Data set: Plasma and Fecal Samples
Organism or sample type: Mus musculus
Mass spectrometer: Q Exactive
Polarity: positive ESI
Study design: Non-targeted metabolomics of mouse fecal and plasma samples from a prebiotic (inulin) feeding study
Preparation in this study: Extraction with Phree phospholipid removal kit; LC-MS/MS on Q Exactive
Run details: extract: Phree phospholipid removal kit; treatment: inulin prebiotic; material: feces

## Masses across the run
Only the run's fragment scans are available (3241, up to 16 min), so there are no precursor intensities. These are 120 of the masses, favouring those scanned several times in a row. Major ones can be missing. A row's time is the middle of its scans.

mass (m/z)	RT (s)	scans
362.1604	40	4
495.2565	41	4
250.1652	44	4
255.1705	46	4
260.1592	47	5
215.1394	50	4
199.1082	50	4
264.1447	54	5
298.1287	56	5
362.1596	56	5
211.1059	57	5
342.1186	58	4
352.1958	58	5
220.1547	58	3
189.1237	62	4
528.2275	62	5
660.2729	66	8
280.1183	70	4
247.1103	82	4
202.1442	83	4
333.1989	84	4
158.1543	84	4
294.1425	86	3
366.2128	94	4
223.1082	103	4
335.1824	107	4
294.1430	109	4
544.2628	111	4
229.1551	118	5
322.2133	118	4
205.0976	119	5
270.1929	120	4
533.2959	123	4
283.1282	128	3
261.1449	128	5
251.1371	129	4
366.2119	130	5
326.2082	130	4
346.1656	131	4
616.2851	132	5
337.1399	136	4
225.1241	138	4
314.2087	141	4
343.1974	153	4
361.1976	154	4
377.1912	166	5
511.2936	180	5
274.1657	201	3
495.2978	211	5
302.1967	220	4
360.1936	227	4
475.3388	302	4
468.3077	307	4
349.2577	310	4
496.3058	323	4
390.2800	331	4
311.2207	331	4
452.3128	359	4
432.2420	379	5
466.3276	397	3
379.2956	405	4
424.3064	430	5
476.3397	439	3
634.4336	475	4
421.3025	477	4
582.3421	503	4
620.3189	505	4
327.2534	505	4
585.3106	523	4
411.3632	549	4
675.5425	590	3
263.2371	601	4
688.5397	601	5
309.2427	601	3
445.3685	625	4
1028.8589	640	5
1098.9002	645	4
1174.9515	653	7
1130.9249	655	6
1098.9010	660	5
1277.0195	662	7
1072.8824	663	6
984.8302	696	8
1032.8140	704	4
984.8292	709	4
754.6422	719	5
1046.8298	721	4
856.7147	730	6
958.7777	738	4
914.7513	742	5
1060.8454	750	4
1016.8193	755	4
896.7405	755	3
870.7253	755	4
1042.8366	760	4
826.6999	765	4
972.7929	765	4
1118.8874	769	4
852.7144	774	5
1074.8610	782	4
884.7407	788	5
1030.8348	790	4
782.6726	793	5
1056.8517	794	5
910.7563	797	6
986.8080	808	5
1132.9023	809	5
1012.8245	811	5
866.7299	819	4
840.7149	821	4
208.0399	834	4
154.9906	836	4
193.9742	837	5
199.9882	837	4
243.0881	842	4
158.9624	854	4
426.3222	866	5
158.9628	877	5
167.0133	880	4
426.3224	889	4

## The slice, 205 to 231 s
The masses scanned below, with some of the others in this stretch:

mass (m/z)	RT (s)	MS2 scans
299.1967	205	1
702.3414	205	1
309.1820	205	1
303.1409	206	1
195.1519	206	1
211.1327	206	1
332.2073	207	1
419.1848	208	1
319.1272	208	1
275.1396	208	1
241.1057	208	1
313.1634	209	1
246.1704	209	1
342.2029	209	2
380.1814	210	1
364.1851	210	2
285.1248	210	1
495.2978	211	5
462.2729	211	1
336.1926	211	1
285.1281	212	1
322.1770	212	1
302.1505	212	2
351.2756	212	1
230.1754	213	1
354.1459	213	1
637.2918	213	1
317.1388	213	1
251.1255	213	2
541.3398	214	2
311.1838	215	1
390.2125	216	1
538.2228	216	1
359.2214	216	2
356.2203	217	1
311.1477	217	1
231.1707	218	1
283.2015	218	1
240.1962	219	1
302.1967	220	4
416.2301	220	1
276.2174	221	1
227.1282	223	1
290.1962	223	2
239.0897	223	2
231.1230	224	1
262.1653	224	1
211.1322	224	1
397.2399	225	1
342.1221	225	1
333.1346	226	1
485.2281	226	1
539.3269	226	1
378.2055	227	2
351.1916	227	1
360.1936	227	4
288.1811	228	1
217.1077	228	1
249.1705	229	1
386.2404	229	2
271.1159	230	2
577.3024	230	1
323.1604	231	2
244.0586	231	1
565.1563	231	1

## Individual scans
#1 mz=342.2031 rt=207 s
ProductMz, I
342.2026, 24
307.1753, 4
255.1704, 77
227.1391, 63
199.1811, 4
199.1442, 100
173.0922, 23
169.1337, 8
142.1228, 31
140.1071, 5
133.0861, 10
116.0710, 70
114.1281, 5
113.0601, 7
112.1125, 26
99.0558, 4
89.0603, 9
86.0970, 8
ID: Likely formula C16H27N3O5 ([M+H]+, ion C16H28N3O5+).
Fragment ions:
  m/z 86.0970 C5H12N+
  m/z 89.0603 C4H9O2+
  m/z 99.0558 C4H7N2O+
  m/z 112.1125 C7H14N+
  m/z 113.0601 C6H9O2+
  m/z 114.1281 C7H16N+
  m/z 116.0710 C5H10NO2+
  m/z 133.0861 C6H13O3+
  m/z 140.1071 C8H14NO+
  m/z 142.1228 C8H16NO+
  m/z 169.1337 C9H17N2O+ (C7H11NO4 lost)
  m/z 173.0922 C7H13N2O3+ (C9H15NO2 lost)
  m/z 199.1442 C10H19N2O2+ (C6H9NO3 lost)
  m/z 199.1811 C11H23N2O+ (C5H5NO4 lost)
  m/z 227.1391 C11H19N2O3+ (C5H9NO2 lost)
  m/z 255.1704 C13H23N2O3+ (C3H5NO2 lost)
  m/z 342.2026 C16H28N3O5+ (precursor)

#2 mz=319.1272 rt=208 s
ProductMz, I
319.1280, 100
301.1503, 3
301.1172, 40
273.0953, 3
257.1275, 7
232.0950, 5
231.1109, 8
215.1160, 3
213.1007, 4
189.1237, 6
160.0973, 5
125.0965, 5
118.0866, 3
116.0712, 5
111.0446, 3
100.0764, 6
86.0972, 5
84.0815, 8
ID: Ion formula probably C14H20N2NaO5+.
Fragment ions:
  m/z 84.0815 C5H10N+
  m/z 86.0972 C5H12N+
  m/z 100.0764 C5H10NO+
  m/z 111.0446 C6H7O2+
  m/z 116.0712 C5H10NO2+
  m/z 118.0866 C5H12NO2+
  m/z 125.0965 C8H13O+ (C6H7N2NaO4 lost)
  m/z 160.0973 C7H14NO3+ (C7H6NNaO2 lost)
  m/z 189.1237 C8H17N2O3+ (C6H3NaO2 lost)
  m/z 213.1007 C11H14N2NaO+ (C3H6O4 lost)
  m/z 215.1160 C11H16N2NaO+ (C3H4O4 lost)
  m/z 231.1109 C11H16N2NaO2+ (C3H4O3 lost)
  m/z 232.0950 C11H15NNaO3+ (C3H5NO2 lost)
  m/z 257.1275 C13H18N2NaO2+ (CH2O3 lost)
  m/z 301.1172 C14H18N2NaO4+ (H2O lost)
  m/z 319.1280 C14H20N2NaO5+ (precursor)

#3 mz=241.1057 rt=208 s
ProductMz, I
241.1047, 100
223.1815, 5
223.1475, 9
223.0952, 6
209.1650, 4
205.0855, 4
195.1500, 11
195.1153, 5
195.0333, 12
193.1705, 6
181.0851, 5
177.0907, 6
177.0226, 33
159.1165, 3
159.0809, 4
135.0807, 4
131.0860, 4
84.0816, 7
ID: Mass differences fit H2O to 223.0952, 2 H2O to 205.0855, C2H4O2 to 181.0851, CH2O2 + H2O to 177.0907. Low-mass fragments fit 135.0807 C9H11O+, 131.0860 C10H11+, 84.0816 C5H10N+. Possible markers: 84.0816 (lysine or pipecolate immonium).

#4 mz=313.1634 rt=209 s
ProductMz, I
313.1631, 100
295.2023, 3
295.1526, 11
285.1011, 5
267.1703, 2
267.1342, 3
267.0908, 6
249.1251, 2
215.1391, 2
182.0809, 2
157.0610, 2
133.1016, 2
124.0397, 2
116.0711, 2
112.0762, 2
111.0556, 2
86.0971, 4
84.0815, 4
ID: Mass differences fit H2O to 295.1526. Low-mass fragments fit 133.1016 C10H13+, 124.0397 C6H6NO2+, 116.0711 C5H10NO2+, 112.0762 C6H10NO+, 111.0556 C5H7N2O+, 86.0971 C5H12N+, 84.0815 C5H10N+. Possible markers: 86.0971 (leucine or isoleucine immonium), 84.0815 (lysine or pipecolate immonium).

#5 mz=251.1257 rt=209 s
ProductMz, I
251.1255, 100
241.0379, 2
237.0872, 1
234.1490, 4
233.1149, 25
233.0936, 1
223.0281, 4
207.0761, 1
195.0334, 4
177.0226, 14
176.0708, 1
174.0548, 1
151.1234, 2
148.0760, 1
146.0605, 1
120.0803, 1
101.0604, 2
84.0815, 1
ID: Likely formula C12H20O4 ([M+Na]+, ion C12H20NaO4+).

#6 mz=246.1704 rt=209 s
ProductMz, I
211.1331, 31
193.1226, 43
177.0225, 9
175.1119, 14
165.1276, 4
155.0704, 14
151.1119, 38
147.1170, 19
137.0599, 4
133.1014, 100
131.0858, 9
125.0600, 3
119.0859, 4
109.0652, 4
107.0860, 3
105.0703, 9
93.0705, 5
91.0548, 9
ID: Appears at about the same time as scan 5, and the two masses fit one molecule, C12H20O4, as [M+Na]+ there and [M+NH4]+ here. So this ion is probably C12H24NO4+.
Possible structures for C12H20O4 [M+NH4]+ (probability):
  11-hydroxy-9,10-dihydrojasmonic acid, CC(O)CCCC1C(=O)CCC1CC(=O)O, p=0.19
  12-hydroxy-9,10-dihydrojasmonic acid, O=C(O)CC1CCC(=O)C1CCCCCO, p=0.03
  not listed, p=0.78
Fragment ions:
  m/z 91.0548 C7H7+
  m/z 93.0705 C7H9+
  m/z 105.0703 C8H9+
  m/z 109.0652 C7H9O+
  m/z 131.0858 C10H11+
  m/z 133.1014 C10H13+
  m/z 147.1170 C11H15+
  m/z 151.1119 C10H15O+
  m/z 175.1119 C12H15O+
  m/z 193.1226 C12H17O2+ (2 H2O + NH3 lost)
  m/z 211.1331 C12H19O3+ (H2O + NH3 lost)

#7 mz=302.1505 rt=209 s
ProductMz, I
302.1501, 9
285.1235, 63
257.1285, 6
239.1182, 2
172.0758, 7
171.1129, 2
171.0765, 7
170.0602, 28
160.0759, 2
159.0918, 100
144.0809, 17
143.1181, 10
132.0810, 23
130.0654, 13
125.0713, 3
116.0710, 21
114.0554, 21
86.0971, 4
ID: Tentative: trp-pro (C16H19N3O3, [M+H]+), NC(Cc1c[nH]c2ccccc12)C(=O)N1CCCC1C(=O)O, or a close isomer.
Fragment ions:
  m/z 132.0810 C9H10N+ (C7H10N2O3 lost)
  m/z 144.0809 C10H10N+ (C6H10N2O3 lost)
  m/z 159.0918 C10H11N2+ (C6H9NO3 lost)
  m/z 170.0602 C11H8NO+ (C5H12N2O2 lost)
  m/z 257.1285 C15H17N2O2+ (CH3NO lost)
  m/z 285.1235 C16H17N2O3+ (NH3 lost)
  m/z 302.1501 C16H20N3O3+ (precursor)

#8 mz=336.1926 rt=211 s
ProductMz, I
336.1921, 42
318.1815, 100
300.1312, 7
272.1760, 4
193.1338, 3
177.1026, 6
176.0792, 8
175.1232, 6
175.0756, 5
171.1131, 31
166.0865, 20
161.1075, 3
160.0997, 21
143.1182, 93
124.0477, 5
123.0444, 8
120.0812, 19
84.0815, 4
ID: Likely formula C17H25N3O4 ([M+H]+, ion C17H26N3O4+).
Possible structures for C17H25N3O4 [M+H]+ (probability):
  Gly-Leu-Phe, CC(C)CC(NC(=O)CN)C(=O)NC(Cc1ccccc1)C(=O)O, p=0.13
  CC(C)CC(N)C(=O)N(C(=O)CN)C(Cc1ccccc1)C(=O)O, p=0.04
  not listed, p=0.83
Fragment ions:
  m/z 120.0812 C8H10N+
  m/z 123.0444 C7H7O2+
  m/z 143.1182 C7H15N2O+ (C10H11NO3 lost)
  m/z 160.0997 C10H12N2+•
  m/z 166.0865 C9H12NO2+ (C8H14N2O2 lost)
  m/z 171.1131 C8H15N2O2+ (C9H11NO2 lost)
  m/z 175.0756 C11H11O2+ (C6H15N3O2 lost)
  m/z 175.1232 C11H15N2+ (C6H11NO4 lost)
  m/z 177.1026 C10H13N2O+ (C7H13NO3 lost)
  m/z 272.1760 C16H22N3O+ (CH2O2 + H2O lost)
  m/z 318.1815 C17H24N3O3+ (H2O lost)
  m/z 336.1921 C17H26N3O4+ (precursor)

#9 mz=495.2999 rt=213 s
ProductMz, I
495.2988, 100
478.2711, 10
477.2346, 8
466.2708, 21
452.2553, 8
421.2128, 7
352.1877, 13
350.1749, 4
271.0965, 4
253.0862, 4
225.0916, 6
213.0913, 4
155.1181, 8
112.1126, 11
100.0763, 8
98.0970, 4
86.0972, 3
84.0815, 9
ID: Likely formula C28H38N4O4 ([M+H]+, ion C28H39N4O4+). Class: Macrolactams. This scan alone may not settle the call.
Possible structures for C28H38N4O4 [M+H]+ (probability):
  O=C1CC2NCCCNCCCCN(CCCN1)C(=O)CCc1ccc(O)c(c1)Oc1ccc2cc1 (in silico), p=0.15
  not listed, p=0.85
Fragment ions:
  m/z 84.0815 C5H10N+
  m/z 86.0972 C5H12N+
  m/z 98.0970 C6H12N+
  m/z 100.0763 C5H10NO+
  m/z 112.1126 C7H14N+
  m/z 155.1181 C8H15N2O+
  m/z 213.0913 C14H13O2+
  m/z 225.0916 C15H13O2+
  m/z 253.0862 C16H13O3+
  m/z 271.0965 C16H15O4+
  m/z 350.1749 C22H24NO3+ (C6H15N3O lost)
  m/z 421.2128 C25H29N2O4+ (C3H10N2 lost)
  m/z 452.2553 C26H34N3O4+ (C2H5N lost)
  m/z 466.2708 C27H36N3O4+ (CH3N lost)
  m/z 478.2711 C28H36N3O4+ (NH3 lost)
  m/z 495.2988 C28H39N4O4+ (precursor)

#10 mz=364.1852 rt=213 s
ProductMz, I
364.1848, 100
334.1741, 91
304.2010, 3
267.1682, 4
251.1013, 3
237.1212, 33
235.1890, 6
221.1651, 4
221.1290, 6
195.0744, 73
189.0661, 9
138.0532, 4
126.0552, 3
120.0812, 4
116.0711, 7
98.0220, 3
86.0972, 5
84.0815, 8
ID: Comes out with scan 1, and together they fit one molecule, C16H27N3O5, as [M+H]+ there and [M+Na]+ here. That would make the ion C16H27N3NaO5+.
Fragment ions:
  m/z 84.0815 C5H10N+
  m/z 86.0972 C5H12N+
  m/z 116.0711 C5H10NO2+
  m/z 120.0812 C8H10N+
  m/z 138.0532 C5H9NNaO2+
  m/z 189.0661 C10H9N2O2+
  m/z 195.0744 C7H12N2NaO3+ (C9H15NO2 lost)
  m/z 221.1290 C12H17N2O2+ (C4H10NNaO3 lost)
  m/z 221.1651 C13H21N2O+ (C3H6NNaO4 lost)
  m/z 237.1212 C10H18N2NaO3+ (C6H9NO2 lost)
  m/z 267.1682 C12H24N2NaO3+ (C4H3NO2 lost)
  m/z 334.1741 C15H25N3NaO4+ (CH2O lost)
  m/z 364.1848 C16H27N3NaO5+ (precursor)

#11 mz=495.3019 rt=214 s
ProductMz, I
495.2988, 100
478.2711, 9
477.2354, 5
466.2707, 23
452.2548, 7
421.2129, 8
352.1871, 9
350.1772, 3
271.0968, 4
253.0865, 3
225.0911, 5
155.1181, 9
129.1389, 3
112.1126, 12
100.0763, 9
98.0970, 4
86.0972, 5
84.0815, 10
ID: Low-mass fragments fit 155.1181 C8H15N2O+, 129.1389 C7H17N2+, 112.1126 C7H14N+, 100.0763 C5H10NO+, 98.0970 C6H12N+, 86.0972 C5H12N+, 84.0815 C5H10N+. Possible markers: 86.0972 (leucine or isoleucine immonium), 84.0815 (lysine or pipecolate immonium).

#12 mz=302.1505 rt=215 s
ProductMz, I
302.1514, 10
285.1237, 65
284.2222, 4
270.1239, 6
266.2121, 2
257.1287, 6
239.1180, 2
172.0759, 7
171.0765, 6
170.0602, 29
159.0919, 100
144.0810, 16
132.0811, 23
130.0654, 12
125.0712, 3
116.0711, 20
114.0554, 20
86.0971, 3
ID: Formula C16H19N3O3, ion [M+H]+. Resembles trp-pro (NC(Cc1c[nH]c2ccccc12)C(=O)N1CCCC1C(=O)O) but not peak for peak; possibly an isomer. Class: Organic acids and derivatives / Carboxylic acids and derivatives.
Fragment ions:
  m/z 132.0811 C9H10N+ (C7H10N2O3 lost)
  m/z 144.0810 C10H10N+ (C6H10N2O3 lost)
  m/z 159.0919 C10H11N2+ (C6H9NO3 lost)
  m/z 170.0602 C11H8NO+ (C5H12N2O2 lost)
  m/z 257.1287 C15H17N2O2+ (CH3NO lost)
  m/z 285.1237 C16H17N2O3+ (NH3 lost)
  m/z 302.1514 C16H20N3O3+ (precursor)

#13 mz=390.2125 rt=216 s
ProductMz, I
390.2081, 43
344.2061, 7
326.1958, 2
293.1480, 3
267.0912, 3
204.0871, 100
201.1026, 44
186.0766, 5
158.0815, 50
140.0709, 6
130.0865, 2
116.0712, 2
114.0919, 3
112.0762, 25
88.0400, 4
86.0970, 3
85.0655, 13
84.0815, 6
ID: Likely formula C18H31NO8 ([M+H]+, ion C18H32NO8+). Class: Carboxylic acids and derivatives.
Fragment ions:
  m/z 84.0815 C5H10N+
  m/z 85.0655 C5H9O+
  m/z 112.0762 C6H10NO+
  m/z 140.0709 C7H10NO2+
  m/z 158.0815 C7H12NO3+
  m/z 186.0766 C8H12NO4+
  m/z 204.0871 C8H14NO5+ (C10H18O3 lost)
  m/z 344.2061 C17H30NO6+ (CH2O2 lost)

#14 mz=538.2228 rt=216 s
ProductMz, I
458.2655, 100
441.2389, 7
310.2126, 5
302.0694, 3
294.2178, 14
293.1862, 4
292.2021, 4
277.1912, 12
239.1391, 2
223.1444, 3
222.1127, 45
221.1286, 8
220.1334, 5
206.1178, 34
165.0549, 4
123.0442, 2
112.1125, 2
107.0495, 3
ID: Likely formula C25H35N3O8S ([M+H]+, ion C25H36N3O8S+).
Fragment ions:
  m/z 165.0549 C9H9O3+
  m/z 206.1178 C12H16NO2+
  m/z 220.1334 C13H18NO2+
  m/z 221.1286 C12H17N2O2+
  m/z 222.1127 C12H16NO3+
  m/z 277.1912 C16H25N2O2+
  m/z 292.2021 C16H26N3O2+
  m/z 293.1862 C16H25N2O3+
  m/z 294.2178 C16H28N3O2+
  m/z 310.2126 C16H28N3O3+
  m/z 441.2389 C25H33N2O5+ (H3NO3S lost)
  m/z 458.2655 C25H36N3O5+ (SO3 lost)

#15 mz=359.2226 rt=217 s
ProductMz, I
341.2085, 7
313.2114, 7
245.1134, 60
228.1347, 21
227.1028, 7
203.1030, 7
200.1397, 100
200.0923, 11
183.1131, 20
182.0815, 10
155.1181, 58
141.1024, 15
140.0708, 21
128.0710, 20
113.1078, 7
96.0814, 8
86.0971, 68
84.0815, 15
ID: Low-mass fragments fit 155.1181 C8H15N2O+, 140.0708 C7H10NO2+, 128.0710 C6H10NO2+, 113.1078 C6H13N2+, 96.0814 C6H10N+, 86.0971 C5H12N+, 84.0815 C5H10N+. Possible markers: 86.0971 (leucine or isoleucine immonium), 84.0815 (lysine or pipecolate immonium).

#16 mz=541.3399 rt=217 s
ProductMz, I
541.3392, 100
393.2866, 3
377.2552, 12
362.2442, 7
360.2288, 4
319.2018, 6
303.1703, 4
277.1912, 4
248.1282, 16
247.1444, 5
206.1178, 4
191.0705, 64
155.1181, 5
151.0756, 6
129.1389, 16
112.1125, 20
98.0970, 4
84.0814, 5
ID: Likely formula C30H44N4O5 ([M+H]+, ion C30H45N4O5+).
Fragment ions:
  m/z 84.0814 C5H10N+
  m/z 98.0970 C6H12N+
  m/z 112.1125 C7H14N+
  m/z 129.1389 C7H17N2+
  m/z 151.0756 C9H11O2+
  m/z 155.1181 C8H15N2O+
  m/z 191.0705 C11H11O3+
  m/z 206.1178 C12H16NO2+
  m/z 247.1444 C14H19N2O2+
  m/z 248.1282 C14H18NO3+
  m/z 277.1912 C16H25N2O2+
  m/z 303.1703 C17H23N2O3+
  m/z 319.2018 C18H27N2O3+
  m/z 360.2288 C20H30N3O3+ (C10H15NO2 lost)
  m/z 362.2442 C20H32N3O3+ (C10H13NO2 lost)
  m/z 377.2552 C20H33N4O3+ (C10H12O2 lost)
  m/z 393.2866 C21H37N4O3+ (C9H8O2 lost)
  m/z 541.3392 C30H45N4O5+ (precursor)

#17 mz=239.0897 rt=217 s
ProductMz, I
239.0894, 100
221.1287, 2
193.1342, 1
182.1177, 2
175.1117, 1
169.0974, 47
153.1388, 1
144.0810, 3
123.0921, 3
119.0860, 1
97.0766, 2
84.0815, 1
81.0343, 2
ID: Ion formula probably C10H16NaO5+. Another ion of the same compound would help confirm this.

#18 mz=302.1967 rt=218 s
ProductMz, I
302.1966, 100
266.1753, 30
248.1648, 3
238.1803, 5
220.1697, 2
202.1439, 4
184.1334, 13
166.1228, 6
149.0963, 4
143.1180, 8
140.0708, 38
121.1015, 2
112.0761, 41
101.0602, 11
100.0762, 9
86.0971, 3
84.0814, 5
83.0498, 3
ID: Likely formula C15H27NO5 ([M+H]+, ion C15H28NO5+).
Fragment ions:
  m/z 83.0498 C5H7O+
  m/z 84.0814 C5H10N+
  m/z 86.0971 C5H12N+
  m/z 100.0762 C5H10NO+
  m/z 101.0602 C5H9O2+
  m/z 112.0761 C6H10NO+ (C9H18O4 lost)
  m/z 121.1015 C9H13+ (C6H15NO5 lost)
  m/z 140.0708 C7H10NO2+ (C8H18O3 lost)
  m/z 149.0963 C10H13O+
  m/z 166.1228 C10H16NO+ (C5H12O4 lost)
  m/z 184.1334 C10H18NO2+ (C5H10O3 lost)
  m/z 202.1439 C10H20NO3+ (C5H8O2 lost)
  m/z 220.1697 C14H22NO+
  m/z 238.1803 C14H24NO2+ (CH2O2 + H2O lost)
  m/z 248.1648 C15H22NO2+ (3 H2O lost)
  m/z 266.1753 C15H24NO3+ (2 H2O lost)
  m/z 302.1966 C15H28NO5+ (precursor)

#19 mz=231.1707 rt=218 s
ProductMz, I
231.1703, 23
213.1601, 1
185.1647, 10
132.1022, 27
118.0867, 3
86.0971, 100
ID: Likely formula C11H22N2O3 ([M+H]+, ion C11H23N2O3+). Class: Carboxylic acids and derivatives.
Possible structures for C11H22N2O3 [M+H]+ (probability):
  2-(3-isobutylureido)-3-methylpentanoic acid, CCC(C)C(NC(=O)NCC(C)C)C(=O)O, p=0.09
  2-(butylcarbamoylamino)-3-methylpentanoic acid, CCCCNC(=O)NC(C(=O)O)C(C)CC, p=0.08
  CCCNC(C)C(=O)NC(C(=O)O)C(C)C (in silico), p=0.03
  not listed, p=0.80
Fragment ions:
  m/z 86.0971 C5H12N+ (C6H11NO3 lost)
  m/z 132.1022 C6H14NO2+ (C5H9NO lost)
  m/z 185.1647 C10H21N2O+ (CH2O2 lost)
  m/z 231.1703 C11H23N2O3+ (precursor)

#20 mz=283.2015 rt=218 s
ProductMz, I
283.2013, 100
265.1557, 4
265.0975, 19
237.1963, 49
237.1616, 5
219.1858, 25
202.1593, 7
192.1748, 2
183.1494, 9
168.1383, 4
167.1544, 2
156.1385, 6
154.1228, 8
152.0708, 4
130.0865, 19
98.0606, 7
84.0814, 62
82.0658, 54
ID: Composition C15H27N2O3+; not identified further. Class: Carboxylic acids and derivatives.
Fragment ions:
  m/z 82.0658 C5H8N+
  m/z 84.0814 C5H10N+ (C10H17NO3 lost)
  m/z 98.0606 C5H8NO+ (C10H19NO2 lost)
  m/z 130.0865 C6H12NO2+ (C9H15NO lost)
  m/z 152.0708 C8H10NO2+ (C7H17NO lost)
  m/z 154.1228 C9H16NO+ (C6H11NO2 lost)
  m/z 156.1385 C9H18NO+ (C6H9NO2 lost)
  m/z 168.1383 C10H18NO+ (C5H9NO2 lost)
  m/z 183.1494 C10H19N2O+ (C5H8O2 lost)
  m/z 202.1593 C14H20N+
  m/z 219.1858 C14H23N2+ (CH2O2 + H2O lost)
  m/z 237.1963 C14H25N2O+ (CH2O2 lost)
  m/z 283.2013 C15H27N2O3+ (precursor)

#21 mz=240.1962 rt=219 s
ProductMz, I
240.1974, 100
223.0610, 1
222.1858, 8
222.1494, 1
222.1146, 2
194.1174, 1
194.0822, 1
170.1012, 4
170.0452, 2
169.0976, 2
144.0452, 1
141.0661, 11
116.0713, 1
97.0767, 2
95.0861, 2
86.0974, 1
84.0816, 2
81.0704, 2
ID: Ion formula probably C14H26NO2+.

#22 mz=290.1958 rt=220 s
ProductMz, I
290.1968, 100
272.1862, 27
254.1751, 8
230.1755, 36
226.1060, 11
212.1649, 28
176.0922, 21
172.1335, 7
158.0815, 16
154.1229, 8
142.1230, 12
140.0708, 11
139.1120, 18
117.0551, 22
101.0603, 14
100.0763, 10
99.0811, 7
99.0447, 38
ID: Likely formula C14H27NO5 ([M+H]+, ion C14H28NO5+).
Fragment ions:
  m/z 99.0447 C5H7O2+ (C9H21NO3 lost)
  m/z 99.0811 C6H11O+ (C8H17NO4 lost)
  m/z 100.0763 C5H10NO+ (C9H18O4 lost)
  m/z 101.0603 C5H9O2+ (C9H19NO3 lost)
  m/z 117.0551 C5H9O3+ (C9H19NO2 lost)
  m/z 139.1120 C9H15O+ (C5H13NO4 lost)
  m/z 140.0708 C7H10NO2+
  m/z 142.1230 C8H16NO+ (C6H12O4 lost)
  m/z 154.1229 C9H16NO+ (C5H12O4 lost)
  m/z 158.0815 C7H12NO3+ (C7H16O2 lost)
  m/z 172.1335 C9H18NO2+ (C5H10O3 lost)
  m/z 176.0922 C7H14NO4+ (C7H14O lost)
  m/z 212.1649 C12H22NO2+ (C2H6O3 lost)
  m/z 230.1755 C12H24NO3+ (C2H4O2 lost)
  m/z 254.1751 C14H24NO3+ (2 H2O lost)
  m/z 272.1862 C14H26NO4+ (H2O lost)
  m/z 290.1968 C14H28NO5+ (precursor)

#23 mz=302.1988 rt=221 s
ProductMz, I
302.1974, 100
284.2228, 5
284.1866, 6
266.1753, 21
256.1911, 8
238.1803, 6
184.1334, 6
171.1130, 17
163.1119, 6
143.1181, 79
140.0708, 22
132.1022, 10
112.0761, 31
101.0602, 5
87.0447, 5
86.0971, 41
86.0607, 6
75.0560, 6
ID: Low-mass fragments fit 143.1181 C7H15N2O+, 112.0761 C6H10NO+, 101.0602 C5H9O2+, 87.0447 C4H7O2+, 86.0971 C5H12N+, 86.0607 C4H8NO+, 75.0560 C2H7N2O+. Possible markers: 86.0971 (leucine or isoleucine immonium). Ranked ion formulas (unconfirmed): C14H29N3O2P+, score 0.12.

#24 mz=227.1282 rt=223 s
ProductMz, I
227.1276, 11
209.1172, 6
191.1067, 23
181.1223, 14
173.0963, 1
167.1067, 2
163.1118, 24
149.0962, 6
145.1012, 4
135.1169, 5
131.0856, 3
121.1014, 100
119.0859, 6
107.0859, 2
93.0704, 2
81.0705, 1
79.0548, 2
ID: Composition C12H19O4+; not identified further.
Fragment ions:
  m/z 119.0859 C9H11+ (C3H8O4 lost)
  m/z 121.1014 C9H13+ (C3H6O4 lost)
  m/z 135.1169 C10H15+ (C2H4O4 lost)
  m/z 145.1012 C11H13+
  m/z 149.0962 C10H13O+ (C2H6O3 lost)
  m/z 163.1118 C11H15O+ (CH2O2 + H2O lost)
  m/z 181.1223 C11H17O2+ (CH2O2 lost)
  m/z 191.1067 C12H15O2+ (2 H2O lost)
  m/z 209.1172 C12H17O3+ (H2O lost)
  m/z 227.1276 C12H19O4+ (precursor)

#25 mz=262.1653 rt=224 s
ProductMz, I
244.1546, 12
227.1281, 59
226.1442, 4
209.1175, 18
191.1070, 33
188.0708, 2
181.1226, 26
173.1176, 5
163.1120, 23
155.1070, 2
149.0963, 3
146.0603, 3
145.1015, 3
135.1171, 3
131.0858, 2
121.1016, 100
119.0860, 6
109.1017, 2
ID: Composition C12H24NO5+; not identified further.
Fragment ions:
  m/z 119.0860 C9H11+
  m/z 121.1016 C9H13+
  m/z 163.1120 C11H15O+
  m/z 173.1176 C9H17O3+ (C3H7NO2 lost)
  m/z 181.1226 C11H17O2+
  m/z 191.1070 C12H15O2+
  m/z 209.1175 C12H17O3+ (2 H2O + NH3 lost)
  m/z 227.1281 C12H19O4+ (H2O + NH3 lost)
  m/z 244.1546 C12H22NO4+ (H2O lost)

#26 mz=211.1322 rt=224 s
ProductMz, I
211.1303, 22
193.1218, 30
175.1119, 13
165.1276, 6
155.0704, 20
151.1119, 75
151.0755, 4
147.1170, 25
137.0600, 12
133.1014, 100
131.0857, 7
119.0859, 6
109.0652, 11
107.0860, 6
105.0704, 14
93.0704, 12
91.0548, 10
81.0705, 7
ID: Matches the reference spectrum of Jasmonic acid. Formula C12H18O3, ion [M+H]+, structure CCC=CCC1C(=O)CCC1CC(=O)O. Compound class: Lipids and lipid-like molecules / Fatty Acyls.
Fragment ions:
  m/z 81.0705 C6H9+ (C6H10O3 lost)
  m/z 91.0548 C7H7+ (C5H12O3 lost)
  m/z 93.0704 C7H9+ (C5H10O3 lost)
  m/z 105.0704 C8H9+ (C4H10O3 lost)
  m/z 107.0860 C8H11+ (C4H8O3 lost)
  m/z 109.0652 C7H9O+ (C5H10O2 lost)
  m/z 119.0859 C9H11+ (C3H8O3 lost)
  m/z 131.0857 C10H11+
  m/z 133.1014 C10H13+ (C2H6O3 lost)
  m/z 137.0600 C8H9O2+ (C4H10O lost)
  m/z 147.1170 C11H15+ (CH2O2 + H2O lost)
  m/z 151.0755 C9H11O2+ (C3H8O lost)
  m/z 151.1119 C10H15O+ from *C1CCC(=O)C1CC=CCC
  m/z 155.0704 C8H11O3+ from *CC1C(=O)CCC1CC(=O)O
  m/z 165.1276 C11H17O+ (CH2O2 lost)
  m/z 175.1119 C12H15O+ (2 H2O lost)
  m/z 193.1218 C12H17O2+ (H2O lost)

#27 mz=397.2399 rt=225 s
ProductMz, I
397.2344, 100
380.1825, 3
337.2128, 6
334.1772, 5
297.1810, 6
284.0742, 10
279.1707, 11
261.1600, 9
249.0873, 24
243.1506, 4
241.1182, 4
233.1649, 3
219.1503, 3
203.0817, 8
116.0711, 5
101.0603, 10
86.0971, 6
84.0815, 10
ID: Low-mass fragments fit 116.0711 C5H10NO2+, 101.0603 C5H9O2+, 86.0971 C5H12N+, 84.0815 C5H10N+. Possible markers: 86.0971 (leucine or isoleucine immonium), 84.0815 (lysine or pipecolate immonium).

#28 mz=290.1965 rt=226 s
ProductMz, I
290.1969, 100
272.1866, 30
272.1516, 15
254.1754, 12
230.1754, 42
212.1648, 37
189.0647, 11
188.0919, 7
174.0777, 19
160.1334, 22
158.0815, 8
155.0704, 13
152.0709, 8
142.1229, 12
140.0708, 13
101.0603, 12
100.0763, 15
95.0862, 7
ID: Likely formula C14H27NO5 ([M+H]+, ion C14H28NO5+).
Fragment ions:
  m/z 95.0862 C7H11+ (C7H17NO5 lost)
  m/z 100.0763 C5H10NO+ (C9H18O4 lost)
  m/z 101.0603 C5H9O2+ (C9H19NO3 lost)
  m/z 140.0708 C7H10NO2+
  m/z 142.1229 C8H16NO+ (C6H12O4 lost)
  m/z 152.0709 C8H10NO2+
  m/z 155.0704 C8H11O3+
  m/z 158.0815 C7H12NO3+ (C7H16O2 lost)
  m/z 160.1334 C8H18NO2+ (C6H10O3 lost)
  m/z 188.0919 C8H14NO4+ (C6H14O lost)
  m/z 212.1648 C12H22NO2+ (C2H6O3 lost)
  m/z 230.1754 C12H24NO3+ (C2H4O2 lost)
  m/z 254.1754 C14H24NO3+ (2 H2O lost)
  m/z 272.1866 C14H26NO4+ (H2O lost)
  m/z 290.1969 C14H28NO5+ (precursor)

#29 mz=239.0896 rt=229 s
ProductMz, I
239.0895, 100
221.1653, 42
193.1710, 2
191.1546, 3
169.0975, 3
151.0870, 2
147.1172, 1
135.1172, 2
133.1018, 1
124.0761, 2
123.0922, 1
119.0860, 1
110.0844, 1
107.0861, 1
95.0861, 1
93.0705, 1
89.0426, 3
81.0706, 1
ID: Composition C10H16NaO5+; not identified further. Another ion of the same compound would help confirm this.

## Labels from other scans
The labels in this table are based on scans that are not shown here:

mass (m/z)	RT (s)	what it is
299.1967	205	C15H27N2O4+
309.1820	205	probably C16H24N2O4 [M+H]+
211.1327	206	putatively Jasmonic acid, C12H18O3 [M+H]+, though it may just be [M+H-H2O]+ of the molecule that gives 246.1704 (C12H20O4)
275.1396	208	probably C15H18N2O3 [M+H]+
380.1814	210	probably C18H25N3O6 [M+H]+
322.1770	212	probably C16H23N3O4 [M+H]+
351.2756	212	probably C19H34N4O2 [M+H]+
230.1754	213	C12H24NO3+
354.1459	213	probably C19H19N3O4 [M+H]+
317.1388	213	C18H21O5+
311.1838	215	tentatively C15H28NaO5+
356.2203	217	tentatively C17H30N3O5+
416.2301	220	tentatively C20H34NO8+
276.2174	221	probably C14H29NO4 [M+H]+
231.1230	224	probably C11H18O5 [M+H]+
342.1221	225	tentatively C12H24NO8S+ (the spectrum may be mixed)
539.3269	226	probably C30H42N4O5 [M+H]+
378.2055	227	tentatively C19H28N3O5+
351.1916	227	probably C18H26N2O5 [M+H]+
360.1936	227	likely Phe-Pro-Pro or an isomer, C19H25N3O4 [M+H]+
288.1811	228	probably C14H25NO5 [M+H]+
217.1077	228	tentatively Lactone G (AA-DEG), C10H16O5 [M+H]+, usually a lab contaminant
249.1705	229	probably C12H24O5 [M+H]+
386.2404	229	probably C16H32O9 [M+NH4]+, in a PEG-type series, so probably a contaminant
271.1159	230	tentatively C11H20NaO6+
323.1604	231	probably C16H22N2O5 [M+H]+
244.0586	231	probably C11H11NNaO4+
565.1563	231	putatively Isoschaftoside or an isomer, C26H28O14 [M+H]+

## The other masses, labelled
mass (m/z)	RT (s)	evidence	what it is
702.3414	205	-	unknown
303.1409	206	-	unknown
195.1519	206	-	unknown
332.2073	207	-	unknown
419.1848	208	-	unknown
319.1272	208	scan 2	tentatively C14H20N2NaO5+
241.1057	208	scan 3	unknown
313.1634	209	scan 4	unknown
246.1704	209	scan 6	probably C12H20O4 [M+NH4]+
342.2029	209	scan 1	probably C16H27N3O5 [M+H]+
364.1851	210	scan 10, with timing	probably [M+Na]+ of the molecule that gives 342.2029 (C16H27N3O5)
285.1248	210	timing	probably [M+H-NH3]+ of the molecule that gives 302.1505 (tentatively trp-pro or an isomer)
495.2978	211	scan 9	probably C28H38N4O4 [M+H]+
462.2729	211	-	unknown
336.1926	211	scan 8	probably C17H25N3O4 [M+H]+
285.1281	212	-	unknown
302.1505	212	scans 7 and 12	tentatively trp-pro or an isomer, C16H19N3O3 [M+H]+
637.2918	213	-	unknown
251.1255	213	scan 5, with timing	probably [M+Na]+ of the molecule that gives 246.1704 (C12H20O4)
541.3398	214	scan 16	probably C30H44N4O5 [M+H]+
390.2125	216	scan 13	probably C18H31NO8 [M+H]+
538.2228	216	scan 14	probably C25H35N3O8S [M+H]+
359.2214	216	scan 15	unknown
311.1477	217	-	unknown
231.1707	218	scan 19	probably C11H22N2O3 [M+H]+
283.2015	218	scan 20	C15H27N2O3+
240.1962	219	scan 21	tentatively C14H26NO2+
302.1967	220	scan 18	probably C15H27NO5 [M+H]+
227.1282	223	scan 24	C12H19O4+
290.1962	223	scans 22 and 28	probably C14H27NO5 [M+H]+
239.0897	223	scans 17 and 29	tentatively C10H16NaO5+
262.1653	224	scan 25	C12H24NO5+
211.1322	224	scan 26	putatively Jasmonic acid, C12H18O3 [M+H]+
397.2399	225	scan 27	unknown
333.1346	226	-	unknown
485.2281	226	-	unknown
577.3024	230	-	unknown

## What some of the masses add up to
- At 209 s, 2 masses probably come from one molecule, C12H20O4: 246.1704 [M+NH4]+ and 251.1255 [M+Na]+.
- At 209 s, 2 masses probably come from one molecule, C16H27N3O5: 342.2029 [M+H]+ and 364.1851 [M+Na]+.
- At 212 s, 2 masses probably come from one molecule, tentatively trp-pro or an isomer (C16H19N3O3): 302.1505 [M+H]+ and 285.1248 [M+H-NH3]+.